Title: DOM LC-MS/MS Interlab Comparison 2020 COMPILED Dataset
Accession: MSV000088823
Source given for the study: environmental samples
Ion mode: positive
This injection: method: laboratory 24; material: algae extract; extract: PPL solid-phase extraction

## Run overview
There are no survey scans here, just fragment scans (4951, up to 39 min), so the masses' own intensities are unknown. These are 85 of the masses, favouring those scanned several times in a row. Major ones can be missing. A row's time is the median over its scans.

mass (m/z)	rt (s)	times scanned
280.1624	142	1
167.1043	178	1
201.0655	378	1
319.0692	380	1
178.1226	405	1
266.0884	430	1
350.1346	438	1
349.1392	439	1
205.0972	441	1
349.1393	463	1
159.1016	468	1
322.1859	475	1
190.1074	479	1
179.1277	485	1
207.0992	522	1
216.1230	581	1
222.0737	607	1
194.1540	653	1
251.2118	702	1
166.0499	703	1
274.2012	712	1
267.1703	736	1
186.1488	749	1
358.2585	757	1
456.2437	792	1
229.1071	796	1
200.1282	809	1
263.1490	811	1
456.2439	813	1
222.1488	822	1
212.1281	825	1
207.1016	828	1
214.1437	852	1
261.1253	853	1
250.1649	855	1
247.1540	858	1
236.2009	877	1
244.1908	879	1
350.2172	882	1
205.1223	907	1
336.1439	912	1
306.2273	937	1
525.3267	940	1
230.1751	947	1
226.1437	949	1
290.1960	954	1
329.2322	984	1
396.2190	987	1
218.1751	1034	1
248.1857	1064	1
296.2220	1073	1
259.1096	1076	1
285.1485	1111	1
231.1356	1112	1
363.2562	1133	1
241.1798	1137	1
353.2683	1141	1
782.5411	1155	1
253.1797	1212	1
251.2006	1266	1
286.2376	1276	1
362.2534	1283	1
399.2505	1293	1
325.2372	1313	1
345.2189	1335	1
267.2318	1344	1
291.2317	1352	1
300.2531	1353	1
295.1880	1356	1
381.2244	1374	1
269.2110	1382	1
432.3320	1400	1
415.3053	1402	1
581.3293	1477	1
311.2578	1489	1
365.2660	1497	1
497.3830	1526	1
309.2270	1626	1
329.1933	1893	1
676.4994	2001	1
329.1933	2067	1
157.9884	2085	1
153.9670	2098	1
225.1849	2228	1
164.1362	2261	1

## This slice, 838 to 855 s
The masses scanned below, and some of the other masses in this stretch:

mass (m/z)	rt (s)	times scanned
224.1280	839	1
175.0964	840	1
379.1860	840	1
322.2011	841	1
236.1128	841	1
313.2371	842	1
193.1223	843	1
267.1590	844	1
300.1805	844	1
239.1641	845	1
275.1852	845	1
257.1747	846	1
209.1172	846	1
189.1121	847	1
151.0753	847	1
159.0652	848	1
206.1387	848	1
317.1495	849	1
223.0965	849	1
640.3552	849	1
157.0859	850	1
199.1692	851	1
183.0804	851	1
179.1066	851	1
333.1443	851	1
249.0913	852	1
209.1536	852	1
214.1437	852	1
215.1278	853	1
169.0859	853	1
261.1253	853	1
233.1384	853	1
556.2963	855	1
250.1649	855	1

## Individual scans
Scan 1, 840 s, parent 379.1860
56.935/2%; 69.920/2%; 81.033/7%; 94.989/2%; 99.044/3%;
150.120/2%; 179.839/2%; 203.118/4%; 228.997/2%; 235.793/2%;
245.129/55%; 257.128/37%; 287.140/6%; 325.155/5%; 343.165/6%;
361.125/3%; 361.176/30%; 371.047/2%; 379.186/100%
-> Likely formula C19H26N2O6 ([M+H]+, ion C19H27N2O6+).
Annotated peaks: m/z 379.186 precursor; m/z 361.176 C19H25N2O5+ (loss of H2O); m/z 343.165 C19H23N2O4+ (loss of 2 H2O); m/z 325.155 C19H21N2O3+ (loss of 3 H2O); m/z 287.140 C16H19N2O3+ (loss of C3H8O3); m/z 257.128 C15H17N2O2+; m/z 245.129 C14H17N2O2+; m/z 203.118 C12H15N2O+; m/z 99.044 C5H7O2+; m/z 81.033 C5H5O+
Candidates for C19H26N2O6 [M+H]+, with the chance of each: 0.43 Cc1cc2c3c(c1C)C(C)CCn3c(=O)c(=O)n2CC(O)C(O)C(O)CO; 0.05 CC(O)C(O)C(O)C(O)C1N2CC3(C)CN1CC1(C=C(C=O)C(=O)C=C31)C2 (in silico); 0.52 other

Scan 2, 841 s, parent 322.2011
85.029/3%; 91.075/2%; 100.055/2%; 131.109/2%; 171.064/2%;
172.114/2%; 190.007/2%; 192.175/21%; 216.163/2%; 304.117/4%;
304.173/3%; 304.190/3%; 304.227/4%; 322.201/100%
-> Best ion formula, uncertain: C18H28NO4+.
Annotated peaks: m/z 322.201 precursor; m/z 192.175 C13H22N+; m/z 171.064 C8H11O4+; m/z 91.075 C4H11O2+; m/z 85.029 C4H5O2+

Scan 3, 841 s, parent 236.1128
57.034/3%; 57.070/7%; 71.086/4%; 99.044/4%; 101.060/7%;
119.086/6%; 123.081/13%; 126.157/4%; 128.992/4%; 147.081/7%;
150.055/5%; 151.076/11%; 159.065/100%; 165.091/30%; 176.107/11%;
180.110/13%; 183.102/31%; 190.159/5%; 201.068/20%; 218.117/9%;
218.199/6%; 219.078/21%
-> Best ion formula, uncertain: C9H18NO6+.

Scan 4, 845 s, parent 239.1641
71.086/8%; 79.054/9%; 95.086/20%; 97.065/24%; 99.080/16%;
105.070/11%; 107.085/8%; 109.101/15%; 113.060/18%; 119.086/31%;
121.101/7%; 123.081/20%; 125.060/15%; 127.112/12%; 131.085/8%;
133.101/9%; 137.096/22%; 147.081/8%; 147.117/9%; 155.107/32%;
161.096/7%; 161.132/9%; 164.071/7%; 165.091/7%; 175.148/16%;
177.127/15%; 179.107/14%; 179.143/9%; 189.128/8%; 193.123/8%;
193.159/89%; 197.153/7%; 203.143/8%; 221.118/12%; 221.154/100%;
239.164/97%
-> Level 3: related to the [M+H-H2O]+ ion of 5-(6-Methyl-6-hydroxyheptyl)furan-2(5H)-one, CC(C)(O)CCCCCC1C=CC(=O)O1, with +C2H4O (+44.0262 Da). Ion formula C14H23O3+. The link is tentative.
Annotated peaks: m/z 239.164 precursor; m/z 221.154 C14H21O2+ (loss of H2O); m/z 203.143 C14H19O+ (loss of 2 H2O); m/z 193.159 C13H21O+ (loss of CH2O2); m/z 193.123 C12H17O2+ (loss of C2H6O); m/z 179.143 C12H19O+ (loss of C2H4O2); m/z 179.107 C11H15O2+ (loss of C3H8O); m/z 177.127 C12H17O+ (loss of C2H6O2); m/z 165.091 C10H13O2+ (loss of C4H10O); m/z 161.096 C11H13O+; m/z 155.107 C9H15O2+ (loss of C5H8O); m/z 147.117 C11H15+ (loss of C3H8O3); m/z 137.096 C9H13O+; m/z 133.101 C10H13+; m/z 131.085 C10H11+; m/z 127.112 C8H15O+; m/z 125.060 C7H9O2+; m/z 123.081 C8H11O+; m/z 119.086 C9H11+; m/z 113.060 C6H9O2+; m/z 109.101 C8H13+; m/z 107.085 C8H11+; m/z 105.070 C8H9+; m/z 99.080 C6H11O+; m/z 97.065 C6H9O+; m/z 95.086 C7H11+; m/z 79.054 C6H7+

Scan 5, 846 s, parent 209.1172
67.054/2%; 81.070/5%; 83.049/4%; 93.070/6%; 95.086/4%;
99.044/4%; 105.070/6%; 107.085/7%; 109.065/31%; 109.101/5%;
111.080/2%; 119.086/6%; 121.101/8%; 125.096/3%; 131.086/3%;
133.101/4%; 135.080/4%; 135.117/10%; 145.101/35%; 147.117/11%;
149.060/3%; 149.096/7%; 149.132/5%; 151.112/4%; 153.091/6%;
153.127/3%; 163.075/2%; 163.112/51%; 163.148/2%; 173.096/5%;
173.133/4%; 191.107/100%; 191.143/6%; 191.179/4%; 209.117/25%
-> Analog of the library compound (CC(C(=O)O)=C1CCC2(C)CCC(=O)C(C)C2C1=O); mass difference -56.0262, -C3H4O. So [M+H]+ of C12H16O3. The formula is firmer than the structure.
Annotated peaks: m/z 209.117 precursor; m/z 191.107 C12H15O2+ (loss of H2O); m/z 173.096 C12H13O+ (loss of 2 H2O); m/z 163.112 C11H15O+ (loss of CH2O2); m/z 149.096 C10H13O+ (loss of C2H4O2); m/z 147.117 C11H15+ (loss of CH2O3); m/z 145.101 C11H13+ (loss of CH2O2 + H2O); m/z 135.117 C10H15+ (loss of C2H2O3); m/z 135.080 C9H11O+ (loss of C3H6O2); m/z 133.101 C10H13+ (loss of C2H4O3); m/z 131.086 C10H11+ (loss of C2H6O3); m/z 119.086 C9H11+ (loss of C3H6O3); m/z 111.080 C7H11O+ (loss of C5H6O2); m/z 109.065 C7H9O+; m/z 107.085 C8H11+; m/z 105.070 C8H9+; m/z 95.086 C7H11+; m/z 93.070 C7H9+; m/z 83.049 C5H7O+; m/z 81.070 C6H9+; m/z 67.054 C5H7+

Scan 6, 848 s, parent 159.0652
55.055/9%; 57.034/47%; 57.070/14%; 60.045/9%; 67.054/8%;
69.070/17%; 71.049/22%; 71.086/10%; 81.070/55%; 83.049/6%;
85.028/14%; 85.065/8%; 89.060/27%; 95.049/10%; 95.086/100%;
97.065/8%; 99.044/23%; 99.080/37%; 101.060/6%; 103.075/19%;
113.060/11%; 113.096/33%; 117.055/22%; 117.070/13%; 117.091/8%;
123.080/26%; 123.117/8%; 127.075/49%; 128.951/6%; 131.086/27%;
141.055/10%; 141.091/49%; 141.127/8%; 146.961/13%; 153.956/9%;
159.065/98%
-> Likely formula C7H10O4 ([M+H]+, ion C7H11O4+).
Annotated peaks: m/z 159.065 precursor; m/z 141.055 C7H9O3+ (loss of H2O); m/z 117.055 C5H9O3+ (loss of C2H2O); m/z 113.060 C6H9O2+ (loss of CH2O2); m/z 103.075 C5H11O2+ (loss of C2O2); m/z 101.060 C5H9O2+ (loss of C2H2O2); m/z 99.044 C5H7O2+ (loss of C2H4O2); m/z 97.065 C6H9O+ (loss of CH2O3); m/z 95.049 C6H7O+ (loss of CH2O2 + H2O); m/z 89.060 C4H9O2+ (loss of C3H2O2); m/z 85.065 C5H9O+ (loss of C2H2O3); m/z 85.028 C4H5O2+ (loss of C3H6O2); m/z 83.049 C5H7O+ (loss of C2H4O3); m/z 81.070 C6H9+ (loss of CH2O4); m/z 71.086 C5H11+ (loss of C2O4); m/z 71.049 C4H7O+ (loss of C3H4O3); m/z 69.070 C5H9+ (loss of C2H2O4); m/z 67.054 C5H7+ (loss of C2H4O4); m/z 57.070 C4H9+; m/z 57.034 C3H5O+; m/z 55.055 C4H7+

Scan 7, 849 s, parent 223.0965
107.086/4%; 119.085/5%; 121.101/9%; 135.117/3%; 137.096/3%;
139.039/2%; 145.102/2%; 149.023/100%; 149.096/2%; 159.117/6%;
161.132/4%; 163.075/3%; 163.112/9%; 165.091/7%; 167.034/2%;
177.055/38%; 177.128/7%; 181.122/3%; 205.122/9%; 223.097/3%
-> [M+H]+ of C12H14O4; a weak lead is Diethyl phthalate, CCOC(=O)c1ccccc1C(=O)OCC or something close to it.
Annotated peaks: m/z 223.097 precursor; m/z 177.055 C10H9O3+ (loss of C2H6O); m/z 165.091 C10H13O2+ (loss of C2H2O2); m/z 149.023 C8H5O3+ (loss of C4H10O); m/z 119.085 C9H11+
Candidates for C12H14O4 [M+H]+, with the chance of each: 0.23 Diethyl phthalate, CCOC(=O)c1ccccc1C(=O)OCC; 0.77 other

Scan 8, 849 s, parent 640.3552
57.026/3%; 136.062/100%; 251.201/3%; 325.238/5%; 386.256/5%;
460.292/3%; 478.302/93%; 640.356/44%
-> Best ion formula, uncertain: C30H50N5O10+.
Annotated peaks: m/z 640.356 precursor; m/z 478.302 C24H40N5O5+; m/z 386.256 C21H32N5O2+; m/z 325.238 C19H33O4+; m/z 136.062 C5H6N5+

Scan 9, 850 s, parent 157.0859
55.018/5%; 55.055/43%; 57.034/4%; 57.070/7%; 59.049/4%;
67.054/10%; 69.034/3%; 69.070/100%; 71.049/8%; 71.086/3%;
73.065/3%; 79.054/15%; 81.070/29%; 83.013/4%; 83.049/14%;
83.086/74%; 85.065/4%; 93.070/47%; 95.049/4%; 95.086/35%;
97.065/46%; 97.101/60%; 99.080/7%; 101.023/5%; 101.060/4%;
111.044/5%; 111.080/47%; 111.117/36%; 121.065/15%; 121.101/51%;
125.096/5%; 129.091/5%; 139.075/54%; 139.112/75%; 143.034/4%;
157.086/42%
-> Ion formula C8H13O3+; adduct and structure open.
Annotated peaks: m/z 157.086 precursor; m/z 139.075 C8H11O2+ (loss of H2O); m/z 129.091 C7H13O2+ (loss of CO); m/z 121.065 C8H9O+ (loss of 2 H2O); m/z 111.080 C7H11O+ (loss of CH2O2); m/z 111.044 C6H7O2+ (loss of C2H6O); m/z 101.023 C4H5O3+ (loss of C4H8); m/z 99.080 C6H11O+ (loss of C2H2O2); m/z 97.065 C6H9O+ (loss of C2H4O2); m/z 95.086 C7H11+ (loss of CH2O3); m/z 93.070 C7H9+ (loss of CH2O2 + H2O); m/z 85.065 C5H9O+ (loss of C3H4O2); m/z 83.086 C6H11+ (loss of C2H2O3); m/z 83.049 C5H7O+ (loss of C3H6O2); m/z 81.070 C6H9+ (loss of C2H4O3); m/z 79.054 C6H7+ (loss of C2H6O3); m/z 71.049 C4H7O+ (loss of C4H6O2); m/z 69.070 C5H9+ (loss of C3H4O3); m/z 67.054 C5H7+ (loss of C3H6O3); m/z 57.070 C4H9+; m/z 55.055 C4H7+; m/z 55.018 C3H3O+

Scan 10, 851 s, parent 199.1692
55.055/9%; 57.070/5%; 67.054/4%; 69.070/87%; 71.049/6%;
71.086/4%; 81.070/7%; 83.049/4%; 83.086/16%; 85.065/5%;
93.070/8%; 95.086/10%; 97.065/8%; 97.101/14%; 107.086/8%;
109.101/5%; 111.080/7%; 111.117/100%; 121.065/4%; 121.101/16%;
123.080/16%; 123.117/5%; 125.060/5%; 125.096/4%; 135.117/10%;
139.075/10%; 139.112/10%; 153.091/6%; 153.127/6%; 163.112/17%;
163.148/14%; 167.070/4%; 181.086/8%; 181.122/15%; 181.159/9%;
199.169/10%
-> Likely formula C12H22O2 ([M+H]+, ion C12H23O2+).
Annotated peaks: m/z 199.169 precursor; m/z 181.159 C12H21O+ (loss of H2O); m/z 163.148 C12H19+ (loss of 2 H2O); m/z 153.127 C10H17O+ (loss of C2H6O); m/z 139.112 C9H15O+ (loss of C3H8O); m/z 135.117 C10H15+; m/z 123.117 C9H15+ (loss of C3H8O2); m/z 111.117 C8H15+ (loss of C4H8O2); m/z 111.080 C7H11O+ (loss of C5H12O); m/z 109.101 C8H13+ (loss of C4H10O2); m/z 107.086 C8H11+; m/z 97.101 C7H13+; m/z 97.065 C6H9O+; m/z 95.086 C7H11+; m/z 93.070 C7H9+; m/z 85.065 C5H9O+; m/z 83.086 C6H11+; m/z 81.070 C6H9+; m/z 71.086 C5H11+; m/z 71.049 C4H7O+; m/z 69.070 C5H9+; m/z 67.054 C5H7+; m/z 57.070 C4H9+; m/z 55.055 C4H7+

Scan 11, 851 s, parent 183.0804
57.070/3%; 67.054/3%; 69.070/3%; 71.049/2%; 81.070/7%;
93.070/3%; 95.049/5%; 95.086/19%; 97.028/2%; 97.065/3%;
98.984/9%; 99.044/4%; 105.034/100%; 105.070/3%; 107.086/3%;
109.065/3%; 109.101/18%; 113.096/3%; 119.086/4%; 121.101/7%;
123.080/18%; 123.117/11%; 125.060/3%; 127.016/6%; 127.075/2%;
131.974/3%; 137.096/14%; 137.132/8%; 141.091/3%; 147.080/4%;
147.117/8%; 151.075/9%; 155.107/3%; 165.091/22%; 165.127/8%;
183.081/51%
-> [M+H]+ of C13H10O; a weak lead is Benzophenone, O=C(c1ccccc1)c1ccccc1 or something close to it.

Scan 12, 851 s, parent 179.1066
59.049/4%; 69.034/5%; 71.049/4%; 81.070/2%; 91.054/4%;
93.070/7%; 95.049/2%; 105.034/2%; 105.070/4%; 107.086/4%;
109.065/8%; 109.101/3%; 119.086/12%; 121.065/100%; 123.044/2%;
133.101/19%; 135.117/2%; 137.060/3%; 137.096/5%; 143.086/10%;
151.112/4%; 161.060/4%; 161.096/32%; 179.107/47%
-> Ion formula C11H15O2+; adduct and structure open.
Annotated peaks: m/z 179.107 precursor; m/z 161.096 C11H13O+ (loss of H2O); m/z 143.086 C11H11+ (loss of 2 H2O); m/z 137.096 C9H13O+ (loss of C2H2O); m/z 133.101 C10H13+ (loss of CH2O2); m/z 121.065 C8H9O+ (loss of C3H6O); m/z 119.086 C9H11+ (loss of C2H4O2); m/z 109.065 C7H9O+ (loss of C4H6O); m/z 107.086 C8H11+ (loss of C3H4O2); m/z 105.070 C8H9+ (loss of C3H6O2); m/z 93.070 C7H9+ (loss of C4H6O2); m/z 69.034 C4H5O+; m/z 59.049 C3H7O+

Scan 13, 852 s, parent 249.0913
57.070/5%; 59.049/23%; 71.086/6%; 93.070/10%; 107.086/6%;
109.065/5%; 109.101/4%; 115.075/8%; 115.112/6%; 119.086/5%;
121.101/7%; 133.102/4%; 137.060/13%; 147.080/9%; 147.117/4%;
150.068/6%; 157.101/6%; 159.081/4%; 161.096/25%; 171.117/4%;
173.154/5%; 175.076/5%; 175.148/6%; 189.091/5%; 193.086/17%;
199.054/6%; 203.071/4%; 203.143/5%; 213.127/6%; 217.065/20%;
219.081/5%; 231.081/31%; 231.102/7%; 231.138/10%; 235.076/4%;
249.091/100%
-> Level 4: C17H13O2+.
Annotated peaks: m/z 249.091 precursor; m/z 235.076 C16H11O2+ (loss of CH2); m/z 231.081 C17H11O+ (loss of H2O); m/z 219.081 C16H11O+ (loss of CH2O); m/z 217.065 C16H9O+ (loss of CH4O)

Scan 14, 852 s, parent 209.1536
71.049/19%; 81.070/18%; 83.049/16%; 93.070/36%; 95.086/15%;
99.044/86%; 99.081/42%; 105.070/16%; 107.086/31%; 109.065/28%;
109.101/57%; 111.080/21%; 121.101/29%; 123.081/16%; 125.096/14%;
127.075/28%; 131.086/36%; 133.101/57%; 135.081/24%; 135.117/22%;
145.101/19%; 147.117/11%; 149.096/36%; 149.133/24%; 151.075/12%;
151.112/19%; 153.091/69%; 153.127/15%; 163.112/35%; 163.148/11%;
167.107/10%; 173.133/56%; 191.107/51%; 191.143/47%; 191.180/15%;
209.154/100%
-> Likely formula C13H20O2 ([M+H]+, ion C13H21O2+).
Annotated peaks: m/z 209.154 precursor; m/z 191.143 C13H19O+ (loss of H2O); m/z 173.133 C13H17+ (loss of 2 H2O); m/z 167.107 C10H15O2+ (loss of C3H6); m/z 163.148 C12H19+ (loss of CH2O2); m/z 163.112 C11H15O+ (loss of C2H6O); m/z 153.127 C10H17O+ (loss of C3H4O); m/z 153.091 C9H13O2+ (loss of C4H8); m/z 151.112 C10H15O+ (loss of C3H6O); m/z 151.075 C9H11O2+ (loss of C4H10); m/z 149.133 C11H17+ (loss of C2H4O2); m/z 149.096 C10H13O+ (loss of C3H8O); m/z 147.117 C11H15+ (loss of C2H6O2); m/z 145.101 C11H13+; m/z 135.117 C10H15+ (loss of C3H6O2); m/z 135.081 C9H11O+ (loss of C4H10O); m/z 133.101 C10H13+ (loss of C3H8O2); m/z 131.086 C10H11+; m/z 127.075 C7H11O2+ (loss of C6H10); m/z 125.096 C8H13O+ (loss of C5H8O); m/z 123.081 C8H11O+ (loss of C5H10O); m/z 111.080 C7H11O+ (loss of C6H10O); m/z 109.101 C8H13+; m/z 109.065 C7H9O+; m/z 107.086 C8H11+; m/z 105.070 C8H9+; m/z 99.081 C6H11O+; m/z 99.044 C5H7O2+; m/z 95.086 C7H11+; m/z 93.070 C7H9+; m/z 83.049 C5H7O+; m/z 81.070 C6H9+; m/z 71.049 C4H7O+

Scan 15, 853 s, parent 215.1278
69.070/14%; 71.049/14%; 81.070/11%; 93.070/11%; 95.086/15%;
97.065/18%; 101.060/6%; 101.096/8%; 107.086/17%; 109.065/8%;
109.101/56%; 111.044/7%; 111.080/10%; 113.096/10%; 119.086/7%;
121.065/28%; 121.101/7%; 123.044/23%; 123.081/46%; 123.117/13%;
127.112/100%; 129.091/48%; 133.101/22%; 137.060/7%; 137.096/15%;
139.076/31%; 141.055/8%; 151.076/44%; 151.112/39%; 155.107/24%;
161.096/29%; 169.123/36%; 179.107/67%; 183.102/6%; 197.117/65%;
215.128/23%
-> Ion formula C11H19O4+; adduct and structure open.
Annotated peaks: m/z 215.128 precursor; m/z 197.117 C11H17O3+ (loss of H2O); m/z 183.102 C10H15O3+ (loss of CH4O); m/z 179.107 C11H15O2+ (loss of 2 H2O); m/z 169.123 C10H17O2+ (loss of CH2O2); m/z 161.096 C11H13O+ (loss of 3 H2O); m/z 155.107 C9H15O2+ (loss of C2H4O2); m/z 151.112 C10H15O+ (loss of CH2O2 + H2O); m/z 151.076 C9H11O2+; m/z 141.055 C7H9O3+ (loss of C4H10O); m/z 139.076 C8H11O2+ (loss of C3H8O2); m/z 137.096 C9H13O+ (loss of C2H6O3); m/z 137.060 C8H9O2+; m/z 133.101 C10H13+; m/z 129.091 C7H13O2+ (loss of C4H6O2); m/z 127.112 C8H15O+ (loss of C3H4O3); m/z 123.117 C9H15+ (loss of C2H4O4); m/z 123.081 C8H11O+ (loss of C3H8O3); m/z 121.065 C8H9O+; m/z 119.086 C9H11+; m/z 113.096 C7H13O+; m/z 111.080 C7H11O+; m/z 111.044 C6H7O2+; m/z 109.101 C8H13+; m/z 109.065 C7H9O+; m/z 107.086 C8H11+; m/z 101.096 C6H13O+; m/z 101.060 C5H9O2+; m/z 97.065 C6H9O+; m/z 95.086 C7H11+; m/z 93.070 C7H9+; m/z 81.070 C6H9+; m/z 71.049 C4H7O+; m/z 69.070 C5H9+

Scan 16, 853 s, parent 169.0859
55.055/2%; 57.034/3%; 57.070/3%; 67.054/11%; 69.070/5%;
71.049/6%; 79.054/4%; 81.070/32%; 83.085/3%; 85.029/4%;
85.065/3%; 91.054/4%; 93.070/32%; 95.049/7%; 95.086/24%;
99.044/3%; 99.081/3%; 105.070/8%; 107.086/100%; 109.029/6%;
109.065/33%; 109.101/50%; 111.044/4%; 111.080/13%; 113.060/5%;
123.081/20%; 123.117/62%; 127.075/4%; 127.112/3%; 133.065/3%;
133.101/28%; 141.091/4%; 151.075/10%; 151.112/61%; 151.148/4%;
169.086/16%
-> Likely formula C9H12O3 ([M+H]+, ion C9H13O3+).
Annotated peaks: m/z 169.086 precursor; m/z 151.075 C9H11O2+ (loss of H2O); m/z 127.075 C7H11O2+ (loss of C2H2O); m/z 123.081 C8H11O+ (loss of CH2O2); m/z 113.060 C6H9O2+ (loss of C3H4O); m/z 111.080 C7H11O+ (loss of C2H2O2); m/z 111.044 C6H7O2+ (loss of C3H6O); m/z 109.065 C7H9O+ (loss of C2H4O2); m/z 109.029 C6H5O2+ (loss of C3H8O); m/z 107.086 C8H11+ (loss of CH2O3); m/z 105.070 C8H9+ (loss of CH2O2 + H2O); m/z 95.086 C7H11+ (loss of C2H2O3); m/z 95.049 C6H7O+ (loss of C3H6O2); m/z 93.070 C7H9+ (loss of C2H4O3); m/z 91.054 C7H7+ (loss of C2H6O3); m/z 85.029 C4H5O2+ (loss of C5H8O); m/z 81.070 C6H9+ (loss of C3H4O3); m/z 79.054 C6H7+ (loss of C3H6O3); m/z 71.049 C4H7O+ (loss of C5H6O2); m/z 69.070 C5H9+; m/z 67.054 C5H7+

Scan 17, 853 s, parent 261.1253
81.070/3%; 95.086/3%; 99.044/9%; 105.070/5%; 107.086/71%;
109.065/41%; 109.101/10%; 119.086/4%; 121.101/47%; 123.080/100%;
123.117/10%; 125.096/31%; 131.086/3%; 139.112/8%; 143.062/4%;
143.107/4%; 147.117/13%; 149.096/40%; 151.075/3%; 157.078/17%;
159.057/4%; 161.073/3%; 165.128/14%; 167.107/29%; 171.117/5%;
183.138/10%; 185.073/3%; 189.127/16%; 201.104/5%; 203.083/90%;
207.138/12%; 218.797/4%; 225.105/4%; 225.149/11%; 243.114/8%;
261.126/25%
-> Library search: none. Candidate ion formulas, none certain: C12H22O4P+ 0.76; C13H22ClO3+ 0.12. The first would be C12H21O4P as [M+H]+. Under C12H22O4P+: peaks explained: 243.114 C12H20O3P+, 203.083 C9H16O3P+, 165.128 C11H17O+, 149.096 C10H13O+, 147.117 C11H15+, 139.112 C9H15O+, 125.096 C8H13O+, 123.117 C9H15+, 123.080 C8H11O+, 119.086 C9H11+, 109.101 C8H13+, 109.065 C7H9O+, 107.086 C8H11+, 105.070 C8H9+.

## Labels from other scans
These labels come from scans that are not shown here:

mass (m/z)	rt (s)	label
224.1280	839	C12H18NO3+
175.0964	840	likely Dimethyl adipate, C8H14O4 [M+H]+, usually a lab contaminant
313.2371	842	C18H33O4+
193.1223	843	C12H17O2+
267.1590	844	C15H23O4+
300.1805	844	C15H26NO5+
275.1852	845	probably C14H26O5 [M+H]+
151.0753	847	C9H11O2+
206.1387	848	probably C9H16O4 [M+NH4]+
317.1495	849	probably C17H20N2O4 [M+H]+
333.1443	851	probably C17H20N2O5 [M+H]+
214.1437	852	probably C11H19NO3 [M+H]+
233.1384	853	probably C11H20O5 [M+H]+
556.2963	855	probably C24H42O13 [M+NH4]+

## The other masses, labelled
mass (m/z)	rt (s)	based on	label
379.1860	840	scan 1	probably C19H26N2O6 [M+H]+
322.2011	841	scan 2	tentatively C18H28NO4+
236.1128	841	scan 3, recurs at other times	tentatively C9H18NO6+ (perhaps background, or a peak's tail)
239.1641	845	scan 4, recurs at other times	C14H23O3+ (perhaps background, or a peak's tail)
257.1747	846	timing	probably [M+H-H2O]+ of the molecule that gives 275.1852 (C14H26O5)
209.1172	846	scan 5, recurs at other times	probably C12H16O3 [M+H]+ (perhaps background, or a peak's tail)
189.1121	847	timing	probably [M+H]+ of the molecule that gives 206.1387 (C9H16O4)
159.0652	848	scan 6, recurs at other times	probably C7H10O4 [M+H]+ (perhaps background, or a peak's tail)
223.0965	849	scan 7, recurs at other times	tentatively Diethyl phthalate or an isomer, C12H14O4 [M+H]+, usually a lab contaminant (perhaps background, or a peak's tail)
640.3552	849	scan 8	tentatively C30H50N5O10+
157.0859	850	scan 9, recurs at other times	C8H13O3+ (perhaps background, or a peak's tail)
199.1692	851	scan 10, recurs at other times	probably C12H22O2 [M+H]+ (perhaps background, or a peak's tail)
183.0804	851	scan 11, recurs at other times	tentatively Benzophenone or an isomer, C13H10O [M+H]+, usually a lab contaminant (perhaps background, or a peak's tail)
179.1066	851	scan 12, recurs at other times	C11H15O2+ (perhaps background, or a peak's tail)
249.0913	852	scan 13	C17H13O2+
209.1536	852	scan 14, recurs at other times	probably C13H20O2 [M+H]+ (perhaps background, or a peak's tail)
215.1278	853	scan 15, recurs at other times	C11H19O4+ (perhaps background, or a peak's tail)
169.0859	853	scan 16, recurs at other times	probably C9H12O3 [M+H]+ (perhaps background, or a peak's tail)
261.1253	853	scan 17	unlabelled
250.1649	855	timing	probably [M+NH4]+ of the molecule that gives 233.1384 (C11H20O5)

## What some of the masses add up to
- At 845 s, 2 masses probably come from one molecule, C14H26O5: 275.1852 [M+H]+ and 257.1747 [M+H-H2O]+.
- At 848 s, 2 masses probably come from one molecule, C9H16O4: 206.1387 [M+NH4]+ and 189.1121 [M+H]+.
- At 853 s, 2 masses probably come from one molecule, C11H20O5: 233.1384 [M+H]+ and 250.1649 [M+NH4]+.